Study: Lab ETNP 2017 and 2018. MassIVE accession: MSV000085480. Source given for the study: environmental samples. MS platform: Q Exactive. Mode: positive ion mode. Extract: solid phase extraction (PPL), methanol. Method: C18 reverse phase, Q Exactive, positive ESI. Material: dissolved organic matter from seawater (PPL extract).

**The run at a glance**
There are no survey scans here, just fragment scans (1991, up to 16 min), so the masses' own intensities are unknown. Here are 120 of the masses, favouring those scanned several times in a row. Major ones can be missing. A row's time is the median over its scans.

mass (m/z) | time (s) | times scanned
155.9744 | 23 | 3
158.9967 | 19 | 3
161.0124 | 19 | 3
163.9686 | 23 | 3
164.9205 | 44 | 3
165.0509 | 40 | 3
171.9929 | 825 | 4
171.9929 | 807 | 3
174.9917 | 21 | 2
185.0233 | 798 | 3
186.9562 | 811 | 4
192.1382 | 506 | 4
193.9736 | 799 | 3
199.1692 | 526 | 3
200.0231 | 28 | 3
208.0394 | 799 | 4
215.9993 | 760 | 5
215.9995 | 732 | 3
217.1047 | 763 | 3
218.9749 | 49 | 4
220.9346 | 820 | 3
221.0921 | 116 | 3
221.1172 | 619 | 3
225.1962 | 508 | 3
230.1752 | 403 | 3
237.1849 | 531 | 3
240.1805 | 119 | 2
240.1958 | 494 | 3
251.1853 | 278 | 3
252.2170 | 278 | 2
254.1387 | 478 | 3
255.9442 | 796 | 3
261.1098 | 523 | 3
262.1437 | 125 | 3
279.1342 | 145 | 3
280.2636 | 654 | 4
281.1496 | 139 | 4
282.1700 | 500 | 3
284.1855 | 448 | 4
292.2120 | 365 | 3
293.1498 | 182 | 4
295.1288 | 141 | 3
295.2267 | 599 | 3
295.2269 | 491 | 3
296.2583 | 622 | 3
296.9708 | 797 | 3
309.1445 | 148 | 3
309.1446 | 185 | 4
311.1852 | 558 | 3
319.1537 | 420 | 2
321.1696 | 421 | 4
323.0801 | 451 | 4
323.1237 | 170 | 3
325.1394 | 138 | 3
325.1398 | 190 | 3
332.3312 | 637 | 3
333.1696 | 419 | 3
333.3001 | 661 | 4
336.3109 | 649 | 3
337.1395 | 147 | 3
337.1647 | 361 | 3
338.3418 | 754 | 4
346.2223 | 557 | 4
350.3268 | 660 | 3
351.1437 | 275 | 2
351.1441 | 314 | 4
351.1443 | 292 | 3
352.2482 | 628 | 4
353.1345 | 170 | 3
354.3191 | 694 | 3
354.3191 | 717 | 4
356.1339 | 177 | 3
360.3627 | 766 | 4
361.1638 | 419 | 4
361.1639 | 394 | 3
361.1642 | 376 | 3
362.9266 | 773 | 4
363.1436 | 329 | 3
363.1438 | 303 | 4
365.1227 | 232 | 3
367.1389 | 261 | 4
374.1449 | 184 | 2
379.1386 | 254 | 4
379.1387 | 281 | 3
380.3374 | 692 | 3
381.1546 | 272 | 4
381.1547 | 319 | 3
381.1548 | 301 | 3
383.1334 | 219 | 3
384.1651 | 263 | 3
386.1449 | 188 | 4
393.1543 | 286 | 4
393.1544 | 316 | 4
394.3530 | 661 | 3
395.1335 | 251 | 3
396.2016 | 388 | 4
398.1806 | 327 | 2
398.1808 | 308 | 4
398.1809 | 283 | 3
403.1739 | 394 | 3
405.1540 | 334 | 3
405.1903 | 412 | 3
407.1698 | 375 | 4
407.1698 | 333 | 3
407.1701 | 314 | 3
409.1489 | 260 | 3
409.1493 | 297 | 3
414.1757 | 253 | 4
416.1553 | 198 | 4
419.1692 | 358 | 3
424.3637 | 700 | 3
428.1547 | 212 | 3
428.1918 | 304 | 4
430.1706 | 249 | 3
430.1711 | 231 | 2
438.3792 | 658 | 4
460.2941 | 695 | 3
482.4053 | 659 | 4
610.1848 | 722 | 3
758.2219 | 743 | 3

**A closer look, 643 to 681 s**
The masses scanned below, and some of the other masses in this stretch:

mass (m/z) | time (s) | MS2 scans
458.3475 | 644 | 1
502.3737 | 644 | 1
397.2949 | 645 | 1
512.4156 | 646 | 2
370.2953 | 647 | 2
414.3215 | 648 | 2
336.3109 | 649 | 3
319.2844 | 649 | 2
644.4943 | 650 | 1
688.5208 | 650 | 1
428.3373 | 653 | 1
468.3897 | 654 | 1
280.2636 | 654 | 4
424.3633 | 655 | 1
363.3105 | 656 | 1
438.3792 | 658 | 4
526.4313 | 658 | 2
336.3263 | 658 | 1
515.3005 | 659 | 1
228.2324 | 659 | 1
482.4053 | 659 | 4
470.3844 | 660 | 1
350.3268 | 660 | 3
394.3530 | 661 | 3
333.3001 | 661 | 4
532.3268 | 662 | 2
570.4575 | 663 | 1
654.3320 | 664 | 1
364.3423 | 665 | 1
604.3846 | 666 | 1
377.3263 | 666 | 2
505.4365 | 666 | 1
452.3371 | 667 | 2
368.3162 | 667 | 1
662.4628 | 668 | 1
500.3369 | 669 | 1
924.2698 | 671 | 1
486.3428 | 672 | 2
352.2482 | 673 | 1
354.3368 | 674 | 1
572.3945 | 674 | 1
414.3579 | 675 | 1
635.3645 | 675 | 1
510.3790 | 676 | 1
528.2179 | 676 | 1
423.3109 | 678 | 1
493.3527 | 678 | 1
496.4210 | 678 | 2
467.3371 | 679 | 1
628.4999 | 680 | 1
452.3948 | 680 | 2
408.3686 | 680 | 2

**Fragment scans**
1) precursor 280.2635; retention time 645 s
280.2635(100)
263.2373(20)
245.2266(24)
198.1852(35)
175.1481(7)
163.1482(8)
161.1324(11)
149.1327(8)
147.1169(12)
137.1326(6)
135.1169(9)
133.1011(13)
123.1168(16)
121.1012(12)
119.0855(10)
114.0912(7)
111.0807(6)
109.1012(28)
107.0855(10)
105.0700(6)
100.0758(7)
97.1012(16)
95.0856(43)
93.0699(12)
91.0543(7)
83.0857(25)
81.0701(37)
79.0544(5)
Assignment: Composition C18H34NO+; not identified further.
Peaks:
- 79.0544: C6H7+
- 81.0701: C6H9+
- 83.0857: C6H11+
- 91.0543: C7H7+
- 93.0699: C7H9+
- 95.0856: C7H11+
- 97.1012: C7H13+
- 100.0758: C5H10NO+
- 105.0700: C8H9+
- 107.0855: C8H11+
- 109.1012: C8H13+
- 111.0807: C7H11O+
- 114.0912: C6H12NO+
- 119.0855: C9H11+
- 121.1012: C9H13+
- 123.1168: C9H15+
- 133.1011: C10H13+
- 135.1169: C10H15+
- 137.1326: C10H17+
- 147.1169: C11H15+
- 149.1327: C11H17+
- 163.1482: C12H19+
- 198.1852: C12H24NO+ (C6H10 lost)
- 245.2266: C18H29+ (H2O + NH3 lost)
- 263.2373: C18H31O+ (NH3 lost)
- 280.2635: precursor

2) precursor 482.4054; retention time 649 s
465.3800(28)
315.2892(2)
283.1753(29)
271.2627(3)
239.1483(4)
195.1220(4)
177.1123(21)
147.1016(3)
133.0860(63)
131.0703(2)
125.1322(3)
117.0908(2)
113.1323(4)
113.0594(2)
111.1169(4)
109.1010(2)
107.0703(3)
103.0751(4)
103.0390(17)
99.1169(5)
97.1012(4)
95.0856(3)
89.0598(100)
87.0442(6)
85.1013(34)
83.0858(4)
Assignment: C25H56NO7+; most likely C25H52O7 as [M+NH4]+. No structure assigned.
Peaks:
- 83.0858: C6H11+
- 85.1013: C6H13+
- 87.0442: C4H7O2+
- 99.1169: C7H15+
- 103.0390: C4H7O3+
- 111.1169: C8H15+
- 113.1323: C8H17+
- 283.1753: C12H27O7+
- 465.3800: C25H53O7+ (NH3 lost)

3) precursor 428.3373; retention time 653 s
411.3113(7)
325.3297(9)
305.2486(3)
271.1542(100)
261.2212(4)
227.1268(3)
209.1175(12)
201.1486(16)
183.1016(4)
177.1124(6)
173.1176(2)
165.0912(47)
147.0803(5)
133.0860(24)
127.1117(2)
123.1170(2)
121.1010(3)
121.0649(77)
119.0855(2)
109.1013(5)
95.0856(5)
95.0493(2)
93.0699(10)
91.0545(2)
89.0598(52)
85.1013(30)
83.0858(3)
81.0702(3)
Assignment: C24H46NO5+; most likely C24H42O5 as [M+NH4]+. No structure assigned.
Peaks:
- 85.1013: C6H13+
- 93.0699: C7H9+
- 95.0856: C7H11+
- 109.1013: C8H13+
- 121.0649: C8H9O+
- 147.0803: C10H11O+
- 165.0912: C10H13O2+
- 183.1016: C10H15O3+
- 201.1486: C11H21O3+
- 209.1175: C12H17O3+
- 271.1542: C14H23O5+
- 411.3113: C24H43O5+ (NH3 lost)

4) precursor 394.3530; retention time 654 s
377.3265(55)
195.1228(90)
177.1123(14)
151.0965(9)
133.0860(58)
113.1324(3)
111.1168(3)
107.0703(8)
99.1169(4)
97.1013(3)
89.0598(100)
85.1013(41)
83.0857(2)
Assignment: C21H48NO5+; most likely C21H44O5 as [M+NH4]+. No structure assigned.
Chance of each structure for C21H44O5 [M+NH4]+:
- 2-[2-[2-(2-tridecoxyethoxy)ethoxy]ethoxy]ethanol, CCCCCCCCCCCCCOCCOCCOCCOCCO: 0.39
- 2-[2-[2-[2-(11-methyldodecoxy)ethoxy]ethoxy]ethoxy]ethanol, CC(C)CCCCCCCCCCOCCOCCOCCOCCO: 0.11
- CCCCCCCCCC(C)CCOCCOCCOCCOCCO (in silico): 0.03
- other: 0.47
Peaks:
- 85.1013: C6H13+
- 107.0703: C4H11O3+
- 151.0965: C6H15O4+
- 195.1228: C8H19O5+
- 377.3265: C21H45O5+ (NH3 lost)

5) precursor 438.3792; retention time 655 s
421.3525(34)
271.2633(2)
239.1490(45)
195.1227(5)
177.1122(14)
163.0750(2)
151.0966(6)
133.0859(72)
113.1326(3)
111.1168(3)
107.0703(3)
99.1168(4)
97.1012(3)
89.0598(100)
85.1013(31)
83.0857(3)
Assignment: C23H52NO6+; most likely C23H48O6 as [M+NH4]+. No structure assigned.
Peaks:
- 85.1013: C6H13+
- 151.0966: C6H15O4+
- 195.1227: C8H19O5+
- 239.1490: C10H23O6+
- 421.3525: C23H49O6+ (NH3 lost)

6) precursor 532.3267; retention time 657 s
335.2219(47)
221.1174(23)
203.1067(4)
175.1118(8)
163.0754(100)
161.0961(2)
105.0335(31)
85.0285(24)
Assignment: Composition C30H46NO7+; not identified further.
Peaks:
- 85.0285: C4H5O2+
- 105.0335: C7H5O+
- 163.0754: C10H11O2+
- 175.1118: C12H15O+
- 221.1174: C13H17O3+
- 335.2219: C20H31O4+

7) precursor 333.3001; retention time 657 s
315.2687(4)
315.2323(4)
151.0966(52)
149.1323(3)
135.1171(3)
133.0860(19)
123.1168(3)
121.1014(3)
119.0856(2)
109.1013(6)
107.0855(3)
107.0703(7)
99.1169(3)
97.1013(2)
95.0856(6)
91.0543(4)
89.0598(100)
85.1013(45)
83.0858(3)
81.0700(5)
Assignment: Composition C19H41O4+; not identified further.
Peaks:
- 81.0700: C6H9+
- 85.1013: C6H13+
- 91.0543: C7H7+
- 95.0856: C7H11+
- 107.0703: C4H11O3+
- 109.1013: C8H13+
- 151.0966: C6H15O4+

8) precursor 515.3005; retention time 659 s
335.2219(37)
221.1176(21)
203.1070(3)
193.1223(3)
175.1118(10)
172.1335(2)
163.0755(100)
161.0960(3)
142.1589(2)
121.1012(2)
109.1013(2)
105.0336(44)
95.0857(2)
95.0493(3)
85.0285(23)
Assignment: Ion formula probably C30H43O7+.
Peaks:
- 85.0285: C4H5O2+
- 105.0336: C7H5O+
- 163.0755: C10H11O2+
- 175.1118: C12H15O+
- 221.1176: C13H17O3+
- 335.2219: C20H31O4+

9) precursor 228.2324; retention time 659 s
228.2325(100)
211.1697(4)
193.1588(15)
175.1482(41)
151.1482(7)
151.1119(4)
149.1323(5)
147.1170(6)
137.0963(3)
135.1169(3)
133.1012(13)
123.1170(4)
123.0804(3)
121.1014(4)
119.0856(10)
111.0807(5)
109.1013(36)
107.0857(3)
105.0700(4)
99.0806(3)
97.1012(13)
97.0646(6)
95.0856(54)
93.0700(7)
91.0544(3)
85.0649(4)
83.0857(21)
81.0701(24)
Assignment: Composition C14H30NO+; not identified further.
Peaks:
- 81.0701: C6H9+
- 83.0857: C6H11+
- 85.0649: C5H9O+
- 93.0700: C7H9+
- 95.0856: C7H11+
- 97.0646: C6H9O+
- 97.1012: C7H13+
- 99.0806: C6H11O+
- 107.0857: C8H11+
- 109.1013: C8H13+
- 111.0807: C7H11O+
- 121.1014: C9H13+
- 123.1170: C9H15+
- 151.1482: C11H19+
- 228.2325: precursor

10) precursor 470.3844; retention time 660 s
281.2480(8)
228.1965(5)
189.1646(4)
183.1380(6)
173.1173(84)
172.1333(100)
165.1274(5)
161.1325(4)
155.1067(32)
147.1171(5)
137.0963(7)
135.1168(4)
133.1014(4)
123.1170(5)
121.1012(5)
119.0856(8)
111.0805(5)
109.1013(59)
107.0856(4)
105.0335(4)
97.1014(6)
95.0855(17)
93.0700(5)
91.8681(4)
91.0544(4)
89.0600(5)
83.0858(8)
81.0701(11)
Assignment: Composition C27H52NO5+; not identified further.
Peaks:
- 81.0701: C6H9+
- 83.0858: C6H11+
- 93.0700: C7H9+
- 95.0855: C7H11+
- 97.1014: C7H13+
- 107.0856: C8H11+
- 109.1013: C8H13+
- 111.0805: C7H11O+
- 119.0856: C9H11+
- 121.1012: C9H13+
- 123.1170: C9H15+
- 133.1014: C10H13+
- 137.0963: C9H13O+
- 147.1171: C11H15+
- 155.1067: C9H15O2+
- 161.1325: C12H17+
- 165.1274: C11H17O+
- 172.1333: C9H18NO2+
- 173.1173: C9H17O3+
- 183.1380: C11H19O2+
- 189.1646: C14H21+
- 228.1965: C13H26NO2+
- 281.2480: C18H33O2+

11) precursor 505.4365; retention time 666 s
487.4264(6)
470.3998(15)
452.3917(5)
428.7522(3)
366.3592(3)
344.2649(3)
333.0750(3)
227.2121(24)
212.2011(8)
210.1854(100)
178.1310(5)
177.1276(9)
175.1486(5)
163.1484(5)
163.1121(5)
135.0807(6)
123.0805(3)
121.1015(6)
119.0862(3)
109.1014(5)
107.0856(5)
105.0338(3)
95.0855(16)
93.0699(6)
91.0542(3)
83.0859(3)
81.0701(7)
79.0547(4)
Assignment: Ion formula probably C31H57N2O3+.
Peaks:
- 79.0547: C6H7+
- 81.0701: C6H9+
- 93.0699: C7H9+
- 95.0855: C7H11+
- 107.0856: C8H11+
- 109.1014: C8H13+
- 121.1015: C9H13+
- 135.0807: C9H11O+
- 163.1121: C11H15O+
- 163.1484: C12H19+
- 175.1486: C13H19+
- 177.1276: C12H17O+
- 210.1854: C13H24NO+
- 212.2011: C13H26NO+
- 227.2121: C13H27N2O+
- 470.3998: C31H52NO2+ (H2O + NH3 lost)
- 487.4264: C31H55N2O2+ (H2O lost)

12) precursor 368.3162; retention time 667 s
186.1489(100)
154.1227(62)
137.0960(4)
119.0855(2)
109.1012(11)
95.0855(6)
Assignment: C22H42NO3+; most likely C22H41NO3 as [M+H]+. No structure assigned.
Peaks:
- 95.0855: C7H11+
- 109.1012: C8H13+
- 154.1227: C9H16NO+
- 186.1489: C10H20NO2+

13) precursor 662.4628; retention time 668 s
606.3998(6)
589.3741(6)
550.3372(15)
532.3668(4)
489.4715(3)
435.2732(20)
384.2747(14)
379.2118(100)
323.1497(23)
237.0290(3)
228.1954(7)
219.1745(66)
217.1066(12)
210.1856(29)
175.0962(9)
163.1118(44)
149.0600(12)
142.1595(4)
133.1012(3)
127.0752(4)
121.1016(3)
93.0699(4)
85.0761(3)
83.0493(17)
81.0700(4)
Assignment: Ion formula probably C38H64NO8+.
Peaks:
- 83.0493: C5H7O+
- 93.0699: C7H9+
- 127.0752: C7H11O2+
- 149.0600: C9H9O2+
- 163.1118: C11H15O+
- 175.0962: C8H15O4+
- 210.1856: C13H24NO+
- 217.1066: C10H17O5+
- 219.1745: C15H23O+
- 228.1954: C13H26NO2+
- 323.1497: C17H23O6+
- 379.2118: C21H31O6+
- 384.2747: C21H38NO5+
- 435.2732: C25H39O6+
- 550.3372: C30H48NO8+
- 589.3741: C34H53O8+ (C4H11N lost)
- 606.3998: C34H56NO8+ (C4H8 lost)

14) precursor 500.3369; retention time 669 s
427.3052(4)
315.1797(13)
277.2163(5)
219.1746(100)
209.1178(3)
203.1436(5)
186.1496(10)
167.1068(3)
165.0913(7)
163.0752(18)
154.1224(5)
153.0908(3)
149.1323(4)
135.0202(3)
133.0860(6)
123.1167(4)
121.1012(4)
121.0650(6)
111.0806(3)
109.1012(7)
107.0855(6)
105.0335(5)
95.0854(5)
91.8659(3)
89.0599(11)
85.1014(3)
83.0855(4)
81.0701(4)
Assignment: Ion formula probably C30H46NO5+.
Peaks:
- 81.0701: C6H9+
- 83.0855: C6H11+
- 95.0854: C7H11+
- 105.0335: C7H5O+
- 107.0855: C8H11+
- 109.1012: C8H13+
- 121.0650: C8H9O+
- 121.1012: C9H13+
- 123.1167: C9H15+
- 149.1323: C11H17+
- 154.1224: C9H16NO+
- 163.0752: C10H11O2+
- 165.0913: C10H13O2+
- 186.1496: C10H20NO2+
- 203.1436: C14H19O+
- 219.1746: C15H23O+
- 277.2163: C18H29O2+

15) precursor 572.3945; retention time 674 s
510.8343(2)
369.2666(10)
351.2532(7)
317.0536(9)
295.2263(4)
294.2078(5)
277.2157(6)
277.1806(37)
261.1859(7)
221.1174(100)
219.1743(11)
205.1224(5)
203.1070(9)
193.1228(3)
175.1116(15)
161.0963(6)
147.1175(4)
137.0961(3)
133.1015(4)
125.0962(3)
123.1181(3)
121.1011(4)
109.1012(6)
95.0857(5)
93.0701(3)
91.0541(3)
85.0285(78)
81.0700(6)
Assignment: Composition C34H54NO6+; not identified further.
Chance of each structure for C34H50O6 [M+NH4]+:
- CC(C)(C)c1cc(CCC(=O)OOC(=O)CCc2cc(C(C)(C)C)c(O)c(C(C)(C)C)c2)cc(C(C)(C)C)c1O: 0.18
- other: 0.82
Peaks:
- 81.0700: C6H9+
- 85.0285: C4H5O2+
- 95.0857: C7H11+
- 109.1012: C8H13+
- 121.1011: C9H13+
- 133.1015: C10H13+
- 161.0963: C11H13O+
- 175.1116: C12H15O+
- 203.1070: C13H15O2+
- 205.1224: C13H17O2+
- 219.1743: C15H23O+
- 221.1174: C13H17O3+
- 261.1859: C17H25O2+
- 277.1806: C17H25O3+
- 277.2157: C18H29O2+
- 351.2532: C21H35O4+
- 369.2666: C24H35NO2+•

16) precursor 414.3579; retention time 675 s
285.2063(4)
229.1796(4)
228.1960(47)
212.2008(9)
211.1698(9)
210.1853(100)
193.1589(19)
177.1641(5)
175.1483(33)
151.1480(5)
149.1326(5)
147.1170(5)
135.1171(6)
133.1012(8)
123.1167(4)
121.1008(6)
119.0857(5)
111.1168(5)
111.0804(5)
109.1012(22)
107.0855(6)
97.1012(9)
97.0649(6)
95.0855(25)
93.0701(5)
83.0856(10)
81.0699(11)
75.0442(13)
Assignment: Ion formula probably C24H48NO4+.
Peaks:
- 75.0442: C3H7O2+
- 81.0699: C6H9+
- 83.0856: C6H11+
- 93.0701: C7H9+
- 95.0855: C7H11+
- 97.0649: C6H9O+
- 97.1012: C7H13+
- 107.0855: C8H11+
- 109.1012: C8H13+
- 111.0804: C7H11O+
- 111.1168: C8H15+
- 119.0857: C9H11+
- 121.1008: C9H13+
- 123.1167: C9H15+
- 133.1012: C10H13+
- 135.1171: C10H15+
- 147.1170: C11H15+
- 149.1326: C11H17+
- 151.1480: C11H19+
- 175.1483: C13H19+
- 177.1641: C13H21+
- 193.1589: C13H21O+
- 210.1853: C13H24NO+
- 211.1698: C13H23O2+
- 212.2008: C13H26NO+
- 228.1960: C13H26NO2+
- 229.1796: C13H25O3+
- 285.2063: C16H29O4+

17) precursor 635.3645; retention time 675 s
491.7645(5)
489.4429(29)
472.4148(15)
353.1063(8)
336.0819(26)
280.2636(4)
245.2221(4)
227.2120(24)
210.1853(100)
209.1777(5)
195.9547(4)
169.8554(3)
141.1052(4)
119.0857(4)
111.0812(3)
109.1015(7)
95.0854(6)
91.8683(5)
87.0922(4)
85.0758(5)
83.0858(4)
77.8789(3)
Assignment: Fragments with one fitting formula: 109.1015 C8H13+, 95.0854 C7H11+, 85.0758 C4H9N2+.

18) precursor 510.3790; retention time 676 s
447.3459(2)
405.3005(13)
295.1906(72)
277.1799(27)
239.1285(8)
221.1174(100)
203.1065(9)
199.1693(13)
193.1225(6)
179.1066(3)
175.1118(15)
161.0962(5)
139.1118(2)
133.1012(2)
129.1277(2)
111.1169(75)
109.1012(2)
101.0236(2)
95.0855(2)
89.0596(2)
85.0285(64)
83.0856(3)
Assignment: Composition C29H52NO6+; not identified further.
Peaks:
- 85.0285: C4H5O2+
- 111.1169: C8H15+
- 161.0962: C11H13O+
- 175.1118: C12H15O+
- 193.1225: C12H17O2+
- 199.1693: C12H23O2+
- 203.1065: C13H15O2+
- 221.1174: C13H17O3+
- 239.1285: C13H19O4+
- 277.1799: C17H25O3+
- 295.1906: C17H27O4+
- 405.3005: C25H41O4+

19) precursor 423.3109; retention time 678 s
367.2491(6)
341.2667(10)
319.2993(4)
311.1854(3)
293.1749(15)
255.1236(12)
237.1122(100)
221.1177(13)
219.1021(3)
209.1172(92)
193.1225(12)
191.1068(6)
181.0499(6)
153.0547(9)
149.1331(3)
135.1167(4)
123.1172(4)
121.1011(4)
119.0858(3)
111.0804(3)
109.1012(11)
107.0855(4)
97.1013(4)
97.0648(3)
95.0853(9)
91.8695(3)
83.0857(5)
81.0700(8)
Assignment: C25H43O5+; most likely C25H42O5 as [M+H]+. No structure assigned.
Peaks:
- 81.0700: C6H9+
- 83.0857: C6H11+
- 95.0853: C7H11+
- 97.1013: C7H13+
- 107.0855: C8H11+
- 109.1012: C8H13+
- 121.1011: C9H13+
- 123.1172: C9H15+
- 153.0547: C8H9O3+
- 181.0499: C9H9O4+
- 191.1068: C12H15O2+
- 193.1225: C12H17O2+
- 209.1172: C12H17O3+
- 221.1177: C13H17O3+
- 237.1122: C13H17O4+
- 255.1236: C13H19O5+
- 293.1749: C17H25O4+
- 319.2993: C22H39O+
- 367.2491: C21H35O5+ (C4H8 lost)

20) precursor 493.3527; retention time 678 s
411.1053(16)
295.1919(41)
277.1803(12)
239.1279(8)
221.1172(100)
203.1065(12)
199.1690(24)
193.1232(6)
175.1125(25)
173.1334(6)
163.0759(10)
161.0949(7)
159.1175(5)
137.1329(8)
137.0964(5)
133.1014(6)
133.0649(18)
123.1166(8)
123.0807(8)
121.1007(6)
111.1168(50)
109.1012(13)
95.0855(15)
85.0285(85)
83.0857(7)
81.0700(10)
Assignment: Ion formula probably C29H49O6+.
Peaks:
- 81.0700: C6H9+
- 83.0857: C6H11+
- 85.0285: C4H5O2+
- 95.0855: C7H11+
- 109.1012: C8H13+
- 111.1168: C8H15+
- 121.1007: C9H13+
- 123.0807: C8H11O+
- 123.1166: C9H15+
- 133.0649: C9H9O+
- 133.1014: C10H13+
- 137.0964: C9H13O+
- 137.1329: C10H17+
- 159.1175: C12H15+
- 163.0759: C10H11O2+
- 173.1334: C13H17+
- 175.1125: C12H15O+
- 193.1232: C12H17O2+
- 199.1690: C12H23O2+
- 203.1065: C13H15O2+
- 221.1172: C13H17O3+
- 239.1279: C13H19O4+
- 277.1803: C17H25O3+

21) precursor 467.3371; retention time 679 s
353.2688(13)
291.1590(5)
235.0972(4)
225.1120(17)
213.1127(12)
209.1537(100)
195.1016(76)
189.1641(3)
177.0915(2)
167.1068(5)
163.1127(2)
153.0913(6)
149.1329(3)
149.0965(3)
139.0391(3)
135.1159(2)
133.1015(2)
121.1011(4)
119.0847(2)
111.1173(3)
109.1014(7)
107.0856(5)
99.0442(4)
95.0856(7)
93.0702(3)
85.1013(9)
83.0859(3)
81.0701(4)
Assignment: Ion formula probably C27H47O6+. This ion alone may not settle the call.
Peaks:
- 81.0701: C6H9+
- 85.1013: C6H13+
- 95.0856: C7H11+
- 107.0856: C8H11+
- 109.1014: C8H13+
- 153.0913: C9H13O2+
- 167.1068: C10H15O2+
- 195.1016: C11H15O3+
- 209.1537: C13H21O2+
- 213.1127: C11H17O4+
- 225.1120: C12H17O4+
- 353.2688: C21H37O4+

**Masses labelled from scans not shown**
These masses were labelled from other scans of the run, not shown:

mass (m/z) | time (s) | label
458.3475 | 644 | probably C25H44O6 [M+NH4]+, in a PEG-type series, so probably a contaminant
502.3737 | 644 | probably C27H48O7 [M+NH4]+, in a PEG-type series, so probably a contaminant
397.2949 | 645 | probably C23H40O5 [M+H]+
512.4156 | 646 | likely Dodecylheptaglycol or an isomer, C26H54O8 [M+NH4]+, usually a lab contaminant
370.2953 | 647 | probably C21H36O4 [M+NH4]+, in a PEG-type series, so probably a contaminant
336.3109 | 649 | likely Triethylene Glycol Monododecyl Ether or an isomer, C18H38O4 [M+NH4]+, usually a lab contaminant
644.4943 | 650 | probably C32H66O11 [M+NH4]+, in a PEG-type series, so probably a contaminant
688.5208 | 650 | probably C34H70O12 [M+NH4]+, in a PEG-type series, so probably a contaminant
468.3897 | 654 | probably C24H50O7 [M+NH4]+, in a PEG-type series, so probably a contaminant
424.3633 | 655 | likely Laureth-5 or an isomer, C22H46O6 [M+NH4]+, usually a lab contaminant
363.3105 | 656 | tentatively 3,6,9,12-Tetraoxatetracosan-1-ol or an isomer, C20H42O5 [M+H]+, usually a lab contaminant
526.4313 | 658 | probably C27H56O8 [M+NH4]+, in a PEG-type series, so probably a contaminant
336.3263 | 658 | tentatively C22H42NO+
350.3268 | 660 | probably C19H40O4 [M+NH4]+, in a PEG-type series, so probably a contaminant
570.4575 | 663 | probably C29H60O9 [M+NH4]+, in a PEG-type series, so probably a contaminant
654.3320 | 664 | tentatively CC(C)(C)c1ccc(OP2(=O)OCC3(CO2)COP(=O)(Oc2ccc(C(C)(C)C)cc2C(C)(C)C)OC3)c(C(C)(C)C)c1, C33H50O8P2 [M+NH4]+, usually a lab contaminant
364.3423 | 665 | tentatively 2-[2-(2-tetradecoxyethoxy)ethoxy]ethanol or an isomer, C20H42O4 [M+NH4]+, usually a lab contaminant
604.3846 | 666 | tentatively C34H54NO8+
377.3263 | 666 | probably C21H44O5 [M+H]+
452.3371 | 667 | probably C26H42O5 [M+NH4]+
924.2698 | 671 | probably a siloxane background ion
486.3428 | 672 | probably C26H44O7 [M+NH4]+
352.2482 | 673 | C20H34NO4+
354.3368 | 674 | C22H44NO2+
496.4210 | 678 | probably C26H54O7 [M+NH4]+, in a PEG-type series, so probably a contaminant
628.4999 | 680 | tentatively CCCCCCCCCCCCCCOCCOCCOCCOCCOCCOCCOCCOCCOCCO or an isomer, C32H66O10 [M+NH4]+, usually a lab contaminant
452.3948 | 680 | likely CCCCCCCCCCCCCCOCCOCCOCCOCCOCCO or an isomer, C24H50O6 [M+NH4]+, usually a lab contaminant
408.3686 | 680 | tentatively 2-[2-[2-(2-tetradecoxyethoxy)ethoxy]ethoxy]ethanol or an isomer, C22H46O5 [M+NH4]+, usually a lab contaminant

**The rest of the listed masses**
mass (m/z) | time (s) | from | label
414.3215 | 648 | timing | probably [M+NH4]+ of the molecule that gives 397.2949 (C23H40O5)
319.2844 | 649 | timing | probably [M+H]+ of the molecule that gives 336.3109 (likely Triethylene Glycol Monododecyl Ether or an isomer), usually a lab contaminant
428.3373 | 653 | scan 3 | probably C24H42O5 [M+NH4]+
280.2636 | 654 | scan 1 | C18H34NO+
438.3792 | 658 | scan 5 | probably C23H48O6 [M+NH4]+, in a PEG-type series, so probably a contaminant
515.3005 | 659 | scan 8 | tentatively C30H43O7+
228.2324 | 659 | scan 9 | C14H30NO+
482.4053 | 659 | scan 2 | probably C25H52O7 [M+NH4]+, in a PEG-type series, so probably a contaminant
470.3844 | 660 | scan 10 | C27H52NO5+
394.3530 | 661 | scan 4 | probably C21H44O5 [M+NH4]+, in a PEG-type series, so probably a contaminant
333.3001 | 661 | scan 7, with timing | probably [M+H]+ of the molecule that gives 350.3268 (C19H40O4), in a PEG-type series, so probably a contaminant
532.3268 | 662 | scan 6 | C30H46NO7+
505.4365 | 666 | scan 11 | tentatively C31H57N2O3+
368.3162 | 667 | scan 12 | probably C22H41NO3 [M+H]+
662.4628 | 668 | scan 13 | tentatively C38H64NO8+
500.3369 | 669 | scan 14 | tentatively C30H46NO5+
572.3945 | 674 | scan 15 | C34H54NO6+
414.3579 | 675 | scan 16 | tentatively C24H48NO4+
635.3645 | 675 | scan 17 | unassigned
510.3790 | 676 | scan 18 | C29H52NO6+
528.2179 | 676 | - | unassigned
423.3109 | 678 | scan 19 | probably C25H42O5 [M+H]+
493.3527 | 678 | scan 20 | tentatively C29H49O6+
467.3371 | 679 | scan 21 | tentatively C27H47O6+

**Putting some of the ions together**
- At 645 s, 2 masses probably come from one molecule, C23H40O5: 397.2949 [M+H]+ and 414.3215 [M+NH4]+.
- At 649 s, 2 masses probably come from one molecule, likely Triethylene Glycol Monododecyl Ether or an isomer (C18H38O4), usually a lab contaminant: 336.3109 [M+NH4]+ and 319.2844 [M+H]+.
- At 660 s, 2 masses probably come from one molecule, C19H40O4, in a PEG-type series, so probably a contaminant: 350.3268 [M+NH4]+ and 333.3001 [M+H]+.